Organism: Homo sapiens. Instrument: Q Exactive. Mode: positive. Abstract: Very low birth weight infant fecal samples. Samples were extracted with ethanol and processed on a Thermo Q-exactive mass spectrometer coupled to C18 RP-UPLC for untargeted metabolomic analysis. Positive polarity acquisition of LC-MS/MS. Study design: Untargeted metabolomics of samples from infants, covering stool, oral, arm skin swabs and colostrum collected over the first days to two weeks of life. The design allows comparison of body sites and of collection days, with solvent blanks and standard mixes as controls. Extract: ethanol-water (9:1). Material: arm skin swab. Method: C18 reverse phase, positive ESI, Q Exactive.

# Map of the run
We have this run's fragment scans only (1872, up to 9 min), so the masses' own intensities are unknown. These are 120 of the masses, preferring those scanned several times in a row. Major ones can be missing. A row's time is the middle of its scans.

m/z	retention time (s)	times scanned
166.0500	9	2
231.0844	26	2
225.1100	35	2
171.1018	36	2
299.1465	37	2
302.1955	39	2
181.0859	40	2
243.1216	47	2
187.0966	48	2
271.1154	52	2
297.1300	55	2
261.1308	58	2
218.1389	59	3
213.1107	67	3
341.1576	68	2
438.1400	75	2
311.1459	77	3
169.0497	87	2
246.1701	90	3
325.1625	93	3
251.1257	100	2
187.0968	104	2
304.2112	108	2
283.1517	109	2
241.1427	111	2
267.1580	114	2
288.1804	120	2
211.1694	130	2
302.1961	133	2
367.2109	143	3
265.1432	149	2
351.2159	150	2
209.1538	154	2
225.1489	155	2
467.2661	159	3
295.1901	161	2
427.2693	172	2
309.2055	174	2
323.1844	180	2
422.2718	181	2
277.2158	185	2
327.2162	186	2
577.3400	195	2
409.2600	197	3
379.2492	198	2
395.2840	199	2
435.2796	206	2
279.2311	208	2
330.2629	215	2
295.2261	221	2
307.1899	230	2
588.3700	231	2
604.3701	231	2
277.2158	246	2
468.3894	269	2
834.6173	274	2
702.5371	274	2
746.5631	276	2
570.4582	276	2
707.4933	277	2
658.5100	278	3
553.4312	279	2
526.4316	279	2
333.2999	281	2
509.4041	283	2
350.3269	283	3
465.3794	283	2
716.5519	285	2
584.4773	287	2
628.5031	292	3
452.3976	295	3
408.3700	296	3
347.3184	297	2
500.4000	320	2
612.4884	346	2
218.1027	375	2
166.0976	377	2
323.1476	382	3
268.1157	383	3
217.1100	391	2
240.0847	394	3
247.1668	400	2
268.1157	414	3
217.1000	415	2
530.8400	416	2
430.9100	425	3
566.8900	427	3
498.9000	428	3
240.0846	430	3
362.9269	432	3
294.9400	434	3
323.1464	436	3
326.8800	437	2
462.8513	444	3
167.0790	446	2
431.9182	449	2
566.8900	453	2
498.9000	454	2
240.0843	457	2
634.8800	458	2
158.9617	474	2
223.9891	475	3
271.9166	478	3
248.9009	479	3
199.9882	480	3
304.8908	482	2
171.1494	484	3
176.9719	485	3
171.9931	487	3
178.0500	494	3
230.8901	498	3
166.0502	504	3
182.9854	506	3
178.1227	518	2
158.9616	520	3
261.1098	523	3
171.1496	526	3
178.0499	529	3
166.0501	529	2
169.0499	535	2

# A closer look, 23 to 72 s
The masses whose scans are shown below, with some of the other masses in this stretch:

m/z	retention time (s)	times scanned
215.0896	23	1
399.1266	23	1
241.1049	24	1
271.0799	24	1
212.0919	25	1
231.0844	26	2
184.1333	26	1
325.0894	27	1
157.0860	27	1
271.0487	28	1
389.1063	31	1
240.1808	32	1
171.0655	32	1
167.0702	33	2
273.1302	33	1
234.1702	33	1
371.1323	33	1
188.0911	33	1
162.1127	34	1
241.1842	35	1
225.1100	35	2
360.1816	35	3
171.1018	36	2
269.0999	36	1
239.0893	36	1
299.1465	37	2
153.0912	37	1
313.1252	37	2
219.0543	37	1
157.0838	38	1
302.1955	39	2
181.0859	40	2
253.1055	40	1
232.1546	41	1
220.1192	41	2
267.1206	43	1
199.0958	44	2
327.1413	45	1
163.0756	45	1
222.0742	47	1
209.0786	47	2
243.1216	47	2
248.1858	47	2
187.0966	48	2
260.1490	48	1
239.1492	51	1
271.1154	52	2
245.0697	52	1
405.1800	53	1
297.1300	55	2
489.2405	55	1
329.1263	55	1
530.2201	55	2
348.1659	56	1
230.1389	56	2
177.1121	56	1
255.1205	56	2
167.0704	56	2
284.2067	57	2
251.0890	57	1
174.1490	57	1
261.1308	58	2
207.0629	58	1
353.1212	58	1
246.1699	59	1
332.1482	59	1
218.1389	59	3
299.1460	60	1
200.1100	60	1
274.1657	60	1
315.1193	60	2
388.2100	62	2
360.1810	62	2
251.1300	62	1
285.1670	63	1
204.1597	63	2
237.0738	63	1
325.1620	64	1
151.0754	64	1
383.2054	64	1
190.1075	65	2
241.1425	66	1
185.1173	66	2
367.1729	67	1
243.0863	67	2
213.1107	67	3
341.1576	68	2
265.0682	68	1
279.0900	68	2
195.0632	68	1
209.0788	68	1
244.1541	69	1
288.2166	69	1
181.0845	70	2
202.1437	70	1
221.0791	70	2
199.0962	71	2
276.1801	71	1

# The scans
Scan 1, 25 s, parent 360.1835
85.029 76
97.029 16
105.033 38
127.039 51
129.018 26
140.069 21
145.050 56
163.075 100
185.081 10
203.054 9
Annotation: Tentative composition C20H26NO5+. This scan alone may not settle the call. Estimated probability 0.74.
Peak formulas, by exact mass:
185.081: C9H13O4+ loss of C11H13NO
163.075: C10H11O2+ loss of C10H15NO3
145.050: C6H9O4+
129.018: C5H5O4+
127.039: C6H7O3+
105.033: C7H5O+
97.029: C5H5O2+
85.029: C4H5O2+
Structure candidates for C20H22O5 [M+NH4]+, most likely first:
0.20 Di(propylene glycol) dibenzoate, CC(COCC(C)OC(=O)c1ccccc1)OC(=O)c1ccccc1
0.10 2-(2-benzoyloxypropoxy)propyl benzoate, CC(COC(=O)c1ccccc1)OCC(C)OC(=O)c1ccccc1
0.06 2-(1-benzoyloxypropan-2-yloxy)propyl benzoate, CC(COC(=O)c1ccccc1)OC(C)COC(=O)c1ccccc1
0.03 3-(3-benzoyloxypropoxy)propyl benzoate, O=C(OCCCOCCCOC(=O)c1ccccc1)c1ccccc1
0.61 not listed

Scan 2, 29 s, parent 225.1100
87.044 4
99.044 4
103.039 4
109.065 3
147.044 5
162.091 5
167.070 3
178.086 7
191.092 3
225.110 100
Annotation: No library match. No formula scored well. Low-mass fragments fit 103.039 C4H7O3+, 87.044 C4H7O2+.

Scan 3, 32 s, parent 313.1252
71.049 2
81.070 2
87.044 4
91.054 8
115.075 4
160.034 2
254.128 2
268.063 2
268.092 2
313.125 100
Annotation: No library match. Formula candidates: C19H21O2S+ 0.43; C13H22NaO7+ 0.09. Low-mass fragments fit 91.054 C7H7+, 87.044 C4H7O2+, 81.070 C6H9+.

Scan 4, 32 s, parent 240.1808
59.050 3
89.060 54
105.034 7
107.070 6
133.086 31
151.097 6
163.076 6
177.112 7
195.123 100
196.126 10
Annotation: [M+NH4]+ of C10H22O5, probably 3,6,9,12-Tetraoxatetradecan-1-ol, CCOCCOCCOCCOCCO. Estimated probability 0.72.
Peak formulas, by exact mass:
195.123: C8H19O5+ loss of C2H7N
177.112: C8H17O4+
151.097: C6H15O4+ from *OCCOCCOCCO
107.070: C4H11O3+ from *OCCOCCO
89.060: C4H9O2+
Structure candidates for C10H22O5 [M+NH4]+, most likely first:
0.72 3,6,9,12-Tetraoxatetradecan-1-ol, CCOCCOCCOCCOCCO
0.28 not listed

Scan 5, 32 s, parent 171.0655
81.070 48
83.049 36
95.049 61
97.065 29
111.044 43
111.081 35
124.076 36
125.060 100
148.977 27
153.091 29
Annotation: Likely formula C8H10O4 ([M+H]+, ion C8H11O4+). Estimated probability 0.81.
Peak formulas, by exact mass:
125.060: C7H9O2+ loss of CH2O2
111.044: C6H7O2+ loss of C2H4O2
97.065: C6H9O+ loss of C2H2O3
95.049: C6H7O+ loss of C2H4O3
83.049: C5H7O+ loss of C3H4O3
81.070: C6H9+ loss of C2H2O4

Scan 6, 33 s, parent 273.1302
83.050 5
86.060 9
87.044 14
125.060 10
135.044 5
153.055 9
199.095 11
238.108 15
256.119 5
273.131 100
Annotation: Tentative composition C11H22NaO6+. This ion alone may not settle the call. Estimated probability 0.72.
Peak formulas, by exact mass:
273.131: precursor
199.095: C8H16NaO4+ loss of C3H6O2
153.055: C8H9O3+
135.044: C8H7O2+
125.060: C7H9O2+
87.044: C4H7O2+ loss of C7H15NaO4
83.050: C5H7O+

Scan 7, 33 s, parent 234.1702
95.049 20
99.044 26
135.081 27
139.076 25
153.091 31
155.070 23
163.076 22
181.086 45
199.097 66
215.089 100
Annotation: Likely formula C11H20O4 ([M+NH4]+, ion C11H24NO4+).

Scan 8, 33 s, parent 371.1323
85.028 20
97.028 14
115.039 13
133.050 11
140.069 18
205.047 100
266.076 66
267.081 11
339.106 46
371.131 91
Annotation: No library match. No formula scored well. Losses from the precursor: CH4O to 339.106. Low-mass fragments fit 115.039 C5H7O3+, 85.028 C4H5O2+.

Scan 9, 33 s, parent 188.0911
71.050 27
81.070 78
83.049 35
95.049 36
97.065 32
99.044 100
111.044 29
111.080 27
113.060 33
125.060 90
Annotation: Tentatively 2-(4-oxopentanoylamino)propanoic acid, CC(=O)CCC(=O)NC(C)C(=O)O (C8H13NO4, [M+H]+). Estimated probability 0.58.
Peak formulas, by exact mass:
125.060: C7H9O2+ loss of CH5NO2
113.060: C6H9O2+ loss of C2H5NO2
111.080: C7H11O+ loss of CH3NO3
111.044: C6H7O2+ loss of C2H7NO2
99.044: C5H7O2+ loss of C3H7NO2
97.065: C6H9O+ loss of C2H5NO3
95.049: C6H7O+ loss of C2H7NO3
83.049: C5H7O+ loss of C3H7NO3
81.070: C6H9+ loss of C2H5NO4
71.050: C4H7O+ loss of C4H7NO3
Structure candidates for C8H13NO4 [M+H]+, most likely first:
0.58 2-(4-oxopentanoylamino)propanoic acid, CC(=O)CCC(=O)NC(C)C(=O)O
0.42 not listed

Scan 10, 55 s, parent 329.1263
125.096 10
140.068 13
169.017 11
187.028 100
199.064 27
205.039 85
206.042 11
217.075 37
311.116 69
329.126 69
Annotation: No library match. Formula candidates: C19H18N2NaO2+ 0.10. Losses from the precursor: H2O to 311.116.

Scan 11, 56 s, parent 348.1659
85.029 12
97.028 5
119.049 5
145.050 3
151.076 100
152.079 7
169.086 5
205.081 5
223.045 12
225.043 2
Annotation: [M+NH4]+ of C15H22O8; probably COc1cc(CCO)ccc1OC1OC(CO)C(O)C(O)C1O or a near isomer. Estimated probability 0.79.
Peak formulas, by exact mass:
223.045: C7H11O8+ loss of C8H15N
169.086: C9H13O3+ loss of C6H13NO5
151.076: C9H11O2+ loss of C6H15NO6
119.049: C8H7O+
97.028: C5H5O2+
85.029: C4H5O2+
Structure candidates for C15H22O8 [M+NH4]+, most likely first:
0.12 COc1cc(CCO)ccc1OC1OC(CO)C(O)C(O)C1O
0.08 COc1cc(CCOC2OC(CO)C(O)C(O)C2O)ccc1O
0.03 COc1ccc(CCO)cc1OC1OC(CO)C(O)C(O)C1O (in silico)
0.77 not listed

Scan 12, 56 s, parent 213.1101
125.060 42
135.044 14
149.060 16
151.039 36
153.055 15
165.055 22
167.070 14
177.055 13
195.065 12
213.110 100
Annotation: Tentative composition C9H18NaO4+. This spectrum alone may not be enough to confirm it. Some main peaks are unassigned, so the spectrum may be mixed.

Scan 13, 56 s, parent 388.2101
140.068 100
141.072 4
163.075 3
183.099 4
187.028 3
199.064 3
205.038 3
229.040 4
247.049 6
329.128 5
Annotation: Tentative composition C22H30NO5+. This scan alone may not settle the call. Some main peaks are unassigned, so the spectrum may be mixed.

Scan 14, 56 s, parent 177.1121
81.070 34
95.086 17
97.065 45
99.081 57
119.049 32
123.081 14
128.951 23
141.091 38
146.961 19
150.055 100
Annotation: Likely formula C8H16O4 ([M+H]+, ion C8H17O4+).

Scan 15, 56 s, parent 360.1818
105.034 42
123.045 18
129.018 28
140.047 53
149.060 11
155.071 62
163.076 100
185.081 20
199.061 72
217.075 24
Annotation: Tentative composition C20H26NO5+. Estimated probability 0.81.
Peak formulas, by exact mass:
199.061: C9H11O5+ loss of C11H15N
185.081: C9H13O4+ loss of C11H13NO
163.076: C10H11O2+ loss of C10H15NO3
155.071: C8H11O3+
149.060: C9H9O2+
140.047: C7H8O3+•
129.018: C5H5O4+
123.045: C7H7O2+
105.034: C7H5O+
Structure candidates for C20H22O5 [M+NH4]+, most likely first:
0.31 Di(propylene glycol) dibenzoate, CC(COCC(C)OC(=O)c1ccccc1)OC(=O)c1ccccc1
0.10 2-(2-benzoyloxypropoxy)propyl benzoate, CC(COC(=O)c1ccccc1)OCC(C)OC(=O)c1ccccc1
0.09 3-(3-benzoyloxypropoxy)propyl benzoate, O=C(OCCCOCCCOC(=O)c1ccccc1)c1ccccc1
0.04 2-(1-benzoyloxypropan-2-yloxy)propyl benzoate, CC(COC(=O)c1ccccc1)OC(C)COC(=O)c1ccccc1
0.46 not listed

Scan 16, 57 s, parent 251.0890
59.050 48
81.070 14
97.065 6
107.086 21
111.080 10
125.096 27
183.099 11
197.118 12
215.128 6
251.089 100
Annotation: Tentative composition C11H16NaO5+. Estimated probability 0.51.
Peak formulas, by exact mass:
251.089: precursor
111.080: C7H11O+ loss of C4H5NaO4
107.086: C8H11+ loss of C3H5NaO5
97.065: C6H9O+ loss of C5H7NaO4
81.070: C6H9+ loss of C5H7NaO5
59.050: C3H7O+ loss of C8H9NaO4

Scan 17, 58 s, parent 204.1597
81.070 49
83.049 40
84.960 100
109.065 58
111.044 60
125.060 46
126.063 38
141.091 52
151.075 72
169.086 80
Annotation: Likely formula C10H18O3 ([M+NH4]+, ion C10H22NO3+). Some main peaks are unassigned, so the spectrum may be mixed.

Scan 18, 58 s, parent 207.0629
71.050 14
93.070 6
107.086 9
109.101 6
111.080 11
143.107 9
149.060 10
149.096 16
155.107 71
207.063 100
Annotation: Tentative composition C9H12NaO4+.

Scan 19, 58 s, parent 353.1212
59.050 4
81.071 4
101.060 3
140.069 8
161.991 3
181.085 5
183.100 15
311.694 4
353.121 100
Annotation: Appears at about the same time as scan 11, and together they fit one molecule, C15H22O8, as [M+NH4]+ there and [M+Na]+ here. The ion is then C15H22NaO8+.
Peak formulas, by exact mass:
353.121: precursor
183.100: C8H16NaO3+ loss of C7H6O5
181.085: C8H14NaO3+ loss of C7H8O5
101.060: C5H9O2+
81.071: C6H9+
59.050: C3H7O+

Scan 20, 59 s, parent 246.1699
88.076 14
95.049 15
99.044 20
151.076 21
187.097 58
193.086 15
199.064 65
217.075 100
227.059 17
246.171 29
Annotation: Likely formula C12H24NO4 ([M]+, ion C12H24NO4+).

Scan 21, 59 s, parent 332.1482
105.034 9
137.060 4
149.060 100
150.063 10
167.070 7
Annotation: Tentatively Diethylene glycol dibenzoate, O=C(OCCOCCOC(=O)c1ccccc1)c1ccccc1 (C18H18O5, [M+NH4]+). Estimated probability 0.70.
Peak formulas, by exact mass:
167.070: C9H11O3+ loss of C9H11NO2
149.060: C9H9O2+ loss of C9H13NO3
137.060: C8H9O2+ loss of C10H13NO3
105.034: C7H5O+
Structure candidates for C18H18O5 [M+NH4]+, most likely first:
0.70 Diethylene glycol dibenzoate, O=C(OCCOCCOC(=O)c1ccccc1)c1ccccc1
0.30 not listed

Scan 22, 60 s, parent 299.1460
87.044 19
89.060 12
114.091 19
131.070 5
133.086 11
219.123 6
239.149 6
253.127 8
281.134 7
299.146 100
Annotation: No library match. Formula candidates: C10H23N2O8+ 0.64. The first would be C10H22N2O8 as [M+H]+. If C10H23N2O8+: fragments: 281.134 C10H21N2O7+, 133.086 C6H13O3+, 131.070 C6H11O3+, 114.091 C6H12NO+, 89.060 C4H9O2+, 87.044 C4H7O2+. Losses from the precursor: H2O to 281.134.

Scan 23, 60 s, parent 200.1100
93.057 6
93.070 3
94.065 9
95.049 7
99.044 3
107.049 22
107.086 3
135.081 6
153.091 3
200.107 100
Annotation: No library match. Formula candidates: C10H18NOS+ 0.59. If C10H18NOS+: fragment formulas: 135.081 C9H11O+, 107.086 C8H11+, 107.049 C7H7O+, 95.049 C6H7O+, 94.065 C6H8N+, 93.070 C7H9+.

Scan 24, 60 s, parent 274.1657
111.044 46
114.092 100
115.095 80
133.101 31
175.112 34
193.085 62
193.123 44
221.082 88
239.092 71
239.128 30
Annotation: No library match. No formula scored well. Losses from the precursor: H2O + NH3 to 239.128.

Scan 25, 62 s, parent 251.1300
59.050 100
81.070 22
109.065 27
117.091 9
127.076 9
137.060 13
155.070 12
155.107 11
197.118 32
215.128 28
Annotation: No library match. Formula candidates: C11H23O4S+ 0.29. Low-mass fragments fit 81.070 C6H9+, 59.050 C3H7O+.

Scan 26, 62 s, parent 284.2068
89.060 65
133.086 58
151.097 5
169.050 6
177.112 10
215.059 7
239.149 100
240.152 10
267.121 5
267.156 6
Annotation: Tentatively 3,6,9,12,15-Pentaoxaheptadecan-1-ol, CCOCCOCCOCCOCCOCCO (C12H26O6, [M+NH4]+). Estimated probability 0.53.
Peak formulas, by exact mass:
239.149: C10H23O6+ loss of C2H7N
151.097: C6H15O4+ loss of C6H15NO2
133.086: C6H13O3+
89.060: C4H9O2+
Structure candidates for C12H26O6 [M+NH4]+, most likely first:
0.53 3,6,9,12,15-Pentaoxaheptadecan-1-ol, CCOCCOCCOCCOCCOCCO
0.47 not listed

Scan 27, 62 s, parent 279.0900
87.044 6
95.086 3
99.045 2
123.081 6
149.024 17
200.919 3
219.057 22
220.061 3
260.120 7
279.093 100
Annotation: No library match. No formula scored well. Low-mass fragments fit 95.086 C7H11+, 87.044 C4H7O2+.

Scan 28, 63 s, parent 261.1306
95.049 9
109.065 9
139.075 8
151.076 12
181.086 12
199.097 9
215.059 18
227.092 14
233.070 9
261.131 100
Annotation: Tentative composition C10H22NaO6+. This ion alone may not settle the call.

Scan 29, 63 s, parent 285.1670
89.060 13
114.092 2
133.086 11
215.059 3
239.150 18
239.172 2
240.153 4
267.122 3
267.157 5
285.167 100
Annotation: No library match. No formula scored well. Losses from the precursor: H2O to 267.157. Low-mass fragments fit 89.060 C4H9O2+.

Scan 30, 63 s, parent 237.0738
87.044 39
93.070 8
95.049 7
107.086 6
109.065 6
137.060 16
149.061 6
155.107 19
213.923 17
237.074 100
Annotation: Likely formula C10H14O5 ([M+Na]+, ion C10H14NaO5+). This scan alone may not settle the call. Estimated probability 0.74.
Peak formulas, by exact mass:
237.074: precursor
149.061: C9H9O2+
137.060: C8H9O2+ loss of C2H5NaO3
109.065: C7H9O+ loss of C3H5NaO4
107.086: C8H11+ loss of C2H3NaO5
95.049: C6H7O+ loss of C4H7NaO4
93.070: C7H9+ loss of C3H5NaO5
87.044: C4H7O2+ loss of C6H7NaO3

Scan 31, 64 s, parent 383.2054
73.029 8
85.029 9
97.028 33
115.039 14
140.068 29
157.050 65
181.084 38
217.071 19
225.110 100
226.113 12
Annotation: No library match. No formula scored well. Low-mass fragments fit 115.039 C5H7O3+, 85.029 C4H5O2+, 73.029 C3H5O2+.

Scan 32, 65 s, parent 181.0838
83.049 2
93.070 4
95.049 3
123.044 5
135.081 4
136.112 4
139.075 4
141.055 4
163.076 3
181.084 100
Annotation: Tentative composition C8H14NaO3+.

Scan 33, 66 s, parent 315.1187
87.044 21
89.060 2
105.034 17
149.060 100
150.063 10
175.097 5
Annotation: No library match. Formula candidates: C13H19N2O7+ 0.56. The first would be C13H18N2O7 as [M+H]+. If C13H19N2O7+: fragments: 175.097 C8H15O4+, 149.060 C9H9O2+, 105.034 C7H5O+, 87.044 C4H7O2+.

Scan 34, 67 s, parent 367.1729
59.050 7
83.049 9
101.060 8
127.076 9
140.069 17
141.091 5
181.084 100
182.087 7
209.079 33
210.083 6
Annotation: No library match. No formula scored well. Low-mass fragments fit 59.050 C3H7O+.

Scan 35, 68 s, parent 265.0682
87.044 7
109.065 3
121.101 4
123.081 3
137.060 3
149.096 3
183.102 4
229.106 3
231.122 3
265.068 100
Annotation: Likely formula C11H14O6 ([M+Na]+, ion C11H14NaO6+). This scan alone may not settle the call. Estimated probability 0.73.
Peak formulas, by exact mass:
265.068: precursor
137.060: C8H9O2+ loss of C3H5NaO4
109.065: C7H9O+ loss of C4H5NaO5
87.044: C4H7O2+ loss of C7H7NaO4

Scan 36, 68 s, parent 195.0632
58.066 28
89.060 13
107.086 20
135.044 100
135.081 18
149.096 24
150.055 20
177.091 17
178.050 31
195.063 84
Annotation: Tentative composition C8H12NaO4+. This scan alone may not settle the call. Estimated probability 0.77.
Peak formulas, by exact mass:
195.063: precursor
135.044: C8H7O2+
89.060: C4H9O2+ loss of C4H3NaO2

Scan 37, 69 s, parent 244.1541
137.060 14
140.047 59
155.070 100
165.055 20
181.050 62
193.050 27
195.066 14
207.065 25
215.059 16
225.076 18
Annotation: Likely formula C12H18O4 ([M+NH4]+, ion C12H22NO4+). Some main peaks are unassigned, so the spectrum may be mixed.

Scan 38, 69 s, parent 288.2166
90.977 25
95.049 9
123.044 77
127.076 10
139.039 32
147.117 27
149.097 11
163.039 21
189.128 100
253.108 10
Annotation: Tentative composition C15H30NO4+. This scan alone may not settle the call. Estimated probability 0.73.
Peak formulas, by exact mass:
189.128: C13H17O+
149.097: C10H13O+
147.117: C11H15+
139.039: C7H7O3+
127.076: C7H11O2+ loss of C8H19NO2
123.044: C7H7O2+
95.049: C6H7O+

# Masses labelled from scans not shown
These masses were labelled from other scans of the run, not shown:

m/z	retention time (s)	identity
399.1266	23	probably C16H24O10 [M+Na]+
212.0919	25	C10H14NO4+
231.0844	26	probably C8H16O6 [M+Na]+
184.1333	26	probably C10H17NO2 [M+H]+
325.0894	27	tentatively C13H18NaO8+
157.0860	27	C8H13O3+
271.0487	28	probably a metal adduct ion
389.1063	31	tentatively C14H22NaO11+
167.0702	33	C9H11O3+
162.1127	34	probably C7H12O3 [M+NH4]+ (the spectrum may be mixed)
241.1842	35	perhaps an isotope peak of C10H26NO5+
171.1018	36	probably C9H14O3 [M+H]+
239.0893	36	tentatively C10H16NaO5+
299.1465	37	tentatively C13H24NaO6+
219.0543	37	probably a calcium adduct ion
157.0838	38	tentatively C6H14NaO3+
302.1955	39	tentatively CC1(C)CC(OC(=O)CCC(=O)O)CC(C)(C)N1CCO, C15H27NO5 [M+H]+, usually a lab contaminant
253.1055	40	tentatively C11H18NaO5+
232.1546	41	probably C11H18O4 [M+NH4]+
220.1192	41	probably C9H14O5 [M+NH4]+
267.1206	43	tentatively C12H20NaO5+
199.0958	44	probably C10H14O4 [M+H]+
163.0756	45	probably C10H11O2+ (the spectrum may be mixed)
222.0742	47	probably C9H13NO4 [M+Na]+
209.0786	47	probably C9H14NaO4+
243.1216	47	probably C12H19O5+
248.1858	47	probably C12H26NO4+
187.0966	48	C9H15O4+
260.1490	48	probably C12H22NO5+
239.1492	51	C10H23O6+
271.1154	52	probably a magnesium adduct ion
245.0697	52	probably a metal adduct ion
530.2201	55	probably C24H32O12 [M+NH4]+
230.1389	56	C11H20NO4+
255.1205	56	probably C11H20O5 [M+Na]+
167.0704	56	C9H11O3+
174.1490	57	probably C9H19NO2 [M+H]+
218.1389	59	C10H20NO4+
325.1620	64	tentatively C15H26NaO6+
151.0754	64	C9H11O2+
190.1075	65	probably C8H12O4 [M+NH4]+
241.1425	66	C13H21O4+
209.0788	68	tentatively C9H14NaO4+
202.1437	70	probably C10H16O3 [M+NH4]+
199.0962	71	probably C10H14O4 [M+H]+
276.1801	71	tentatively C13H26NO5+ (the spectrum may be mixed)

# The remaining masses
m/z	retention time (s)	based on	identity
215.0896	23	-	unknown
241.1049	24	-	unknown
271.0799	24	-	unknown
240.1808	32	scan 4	likely 3,6,9,12-Tetraoxatetradecan-1-ol, C10H22O5 [M+NH4]+, usually a lab contaminant
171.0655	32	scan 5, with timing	probably [M+H-NH3]+ of the molecule that gives 188.0911 (tentatively 2-(4-oxopentanoylamino)propanoic acid)
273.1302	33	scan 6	tentatively C11H22NaO6+
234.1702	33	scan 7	probably C11H20O4 [M+NH4]+
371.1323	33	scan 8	unknown
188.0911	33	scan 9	tentatively 2-(4-oxopentanoylamino)propanoic acid, C8H13NO4 [M+H]+
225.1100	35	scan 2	unknown
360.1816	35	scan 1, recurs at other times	tentatively C20H26NO5+ (perhaps background, or a peak's tail)
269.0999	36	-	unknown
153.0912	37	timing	probably [M+H-H2O]+ of the molecule that gives 171.1018 (C9H14O3)
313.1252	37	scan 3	unknown
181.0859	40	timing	probably [M+H-H2O]+ of the molecule that gives 199.0958 (C10H14O4)
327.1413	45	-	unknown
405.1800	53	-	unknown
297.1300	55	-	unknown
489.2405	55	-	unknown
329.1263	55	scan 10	unknown
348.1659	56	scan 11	likely COc1cc(CCO)ccc1OC1OC(CO)C(O)C(O)C1O or an isomer, C15H22O8 [M+NH4]+
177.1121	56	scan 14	probably C8H16O4 [M+H]+
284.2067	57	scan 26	tentatively 3,6,9,12,15-Pentaoxaheptadecan-1-ol, C12H26O6 [M+NH4]+, usually a lab contaminant
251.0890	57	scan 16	tentatively C11H16NaO5+
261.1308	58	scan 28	tentatively C10H22NaO6+
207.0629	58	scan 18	tentatively C9H12NaO4+
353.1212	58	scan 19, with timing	probably [M+Na]+ of the molecule that gives 348.1659 (likely COc1cc(CCO)ccc1OC1OC(CO)C(O)C(O)C1O or an isomer)
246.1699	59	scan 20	probably C12H24NO4 [M]+
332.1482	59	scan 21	tentatively Diethylene glycol dibenzoate, C18H18O5 [M+NH4]+, usually a lab contaminant
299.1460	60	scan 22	unknown
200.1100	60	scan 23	unknown
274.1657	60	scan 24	unknown
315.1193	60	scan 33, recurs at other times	unknown (perhaps background, or a peak's tail)
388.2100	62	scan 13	tentatively C22H30NO5+ (the spectrum may be mixed)
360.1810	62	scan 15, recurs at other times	tentatively C20H26NO5+ (perhaps background, or a peak's tail)
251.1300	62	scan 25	unknown
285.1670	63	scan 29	unknown
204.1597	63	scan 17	probably C10H18O3 [M+NH4]+ (the spectrum may be mixed)
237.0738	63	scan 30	probably C10H14O5 [M+Na]+
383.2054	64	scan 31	unknown
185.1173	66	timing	probably [M+H]+ of the molecule that gives 202.1437 (C10H16O3)
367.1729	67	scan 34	unknown
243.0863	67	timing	probably [M+H]+ of the molecule that gives 265.0682 (C11H14O6)
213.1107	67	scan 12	tentatively C9H18NaO4+ (the spectrum may be mixed)
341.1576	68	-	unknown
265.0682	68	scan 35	probably C11H14O6 [M+Na]+
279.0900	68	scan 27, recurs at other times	unknown (perhaps background, or a peak's tail)
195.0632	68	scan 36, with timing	probably [M+Na]+ of the molecule that gives 190.1075 (C8H12O4)
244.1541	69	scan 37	probably C12H18O4 [M+NH4]+ (the spectrum may be mixed)
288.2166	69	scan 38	tentatively C15H30NO4+
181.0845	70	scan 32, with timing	tentatively C8H14NaO3+, though it may just be [M+H-H2O]+ of the molecule that gives 199.0962 (C10H14O4)
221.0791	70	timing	probably [M+Na]+ of the molecule that gives 199.0962 (C10H14O4)

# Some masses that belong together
- At 33 s, 2 masses probably come from one molecule, tentatively 2-(4-oxopentanoylamino)propanoic acid (C8H13NO4): 188.0911 [M+H]+ and 171.0655 [M+H-NH3]+.
- At 36 s, 2 masses probably come from one molecule, C9H14O3: 171.1018 [M+H]+ and 153.0912 [M+H-H2O]+.
- At 44 s, 2 masses probably come from one molecule, C10H14O4: 199.0958 [M+H]+ and 181.0859 [M+H-H2O]+.
- At 56 s, 2 masses probably come from one molecule, likely COc1cc(CCO)ccc1OC1OC(CO)C(O)C(O)C1O or an isomer (C15H22O8): 348.1659 [M+NH4]+ and 353.1212 [M+Na]+.
- At 65 s, 2 masses probably come from one molecule, C8H12O4: 190.1075 [M+NH4]+ and 195.0632 [M+Na]+.
- At 68 s, 2 masses probably come from one molecule, C11H14O6: 265.0682 [M+Na]+ and 243.0863 [M+H]+.
- At 70 s, 2 masses probably come from one molecule, C10H16O3: 202.1437 [M+NH4]+ and 185.1173 [M+H]+.
- At 71 s, 2 masses probably come from one molecule, C10H14O4: 199.0962 [M+H]+ and 221.0791 [M+Na]+.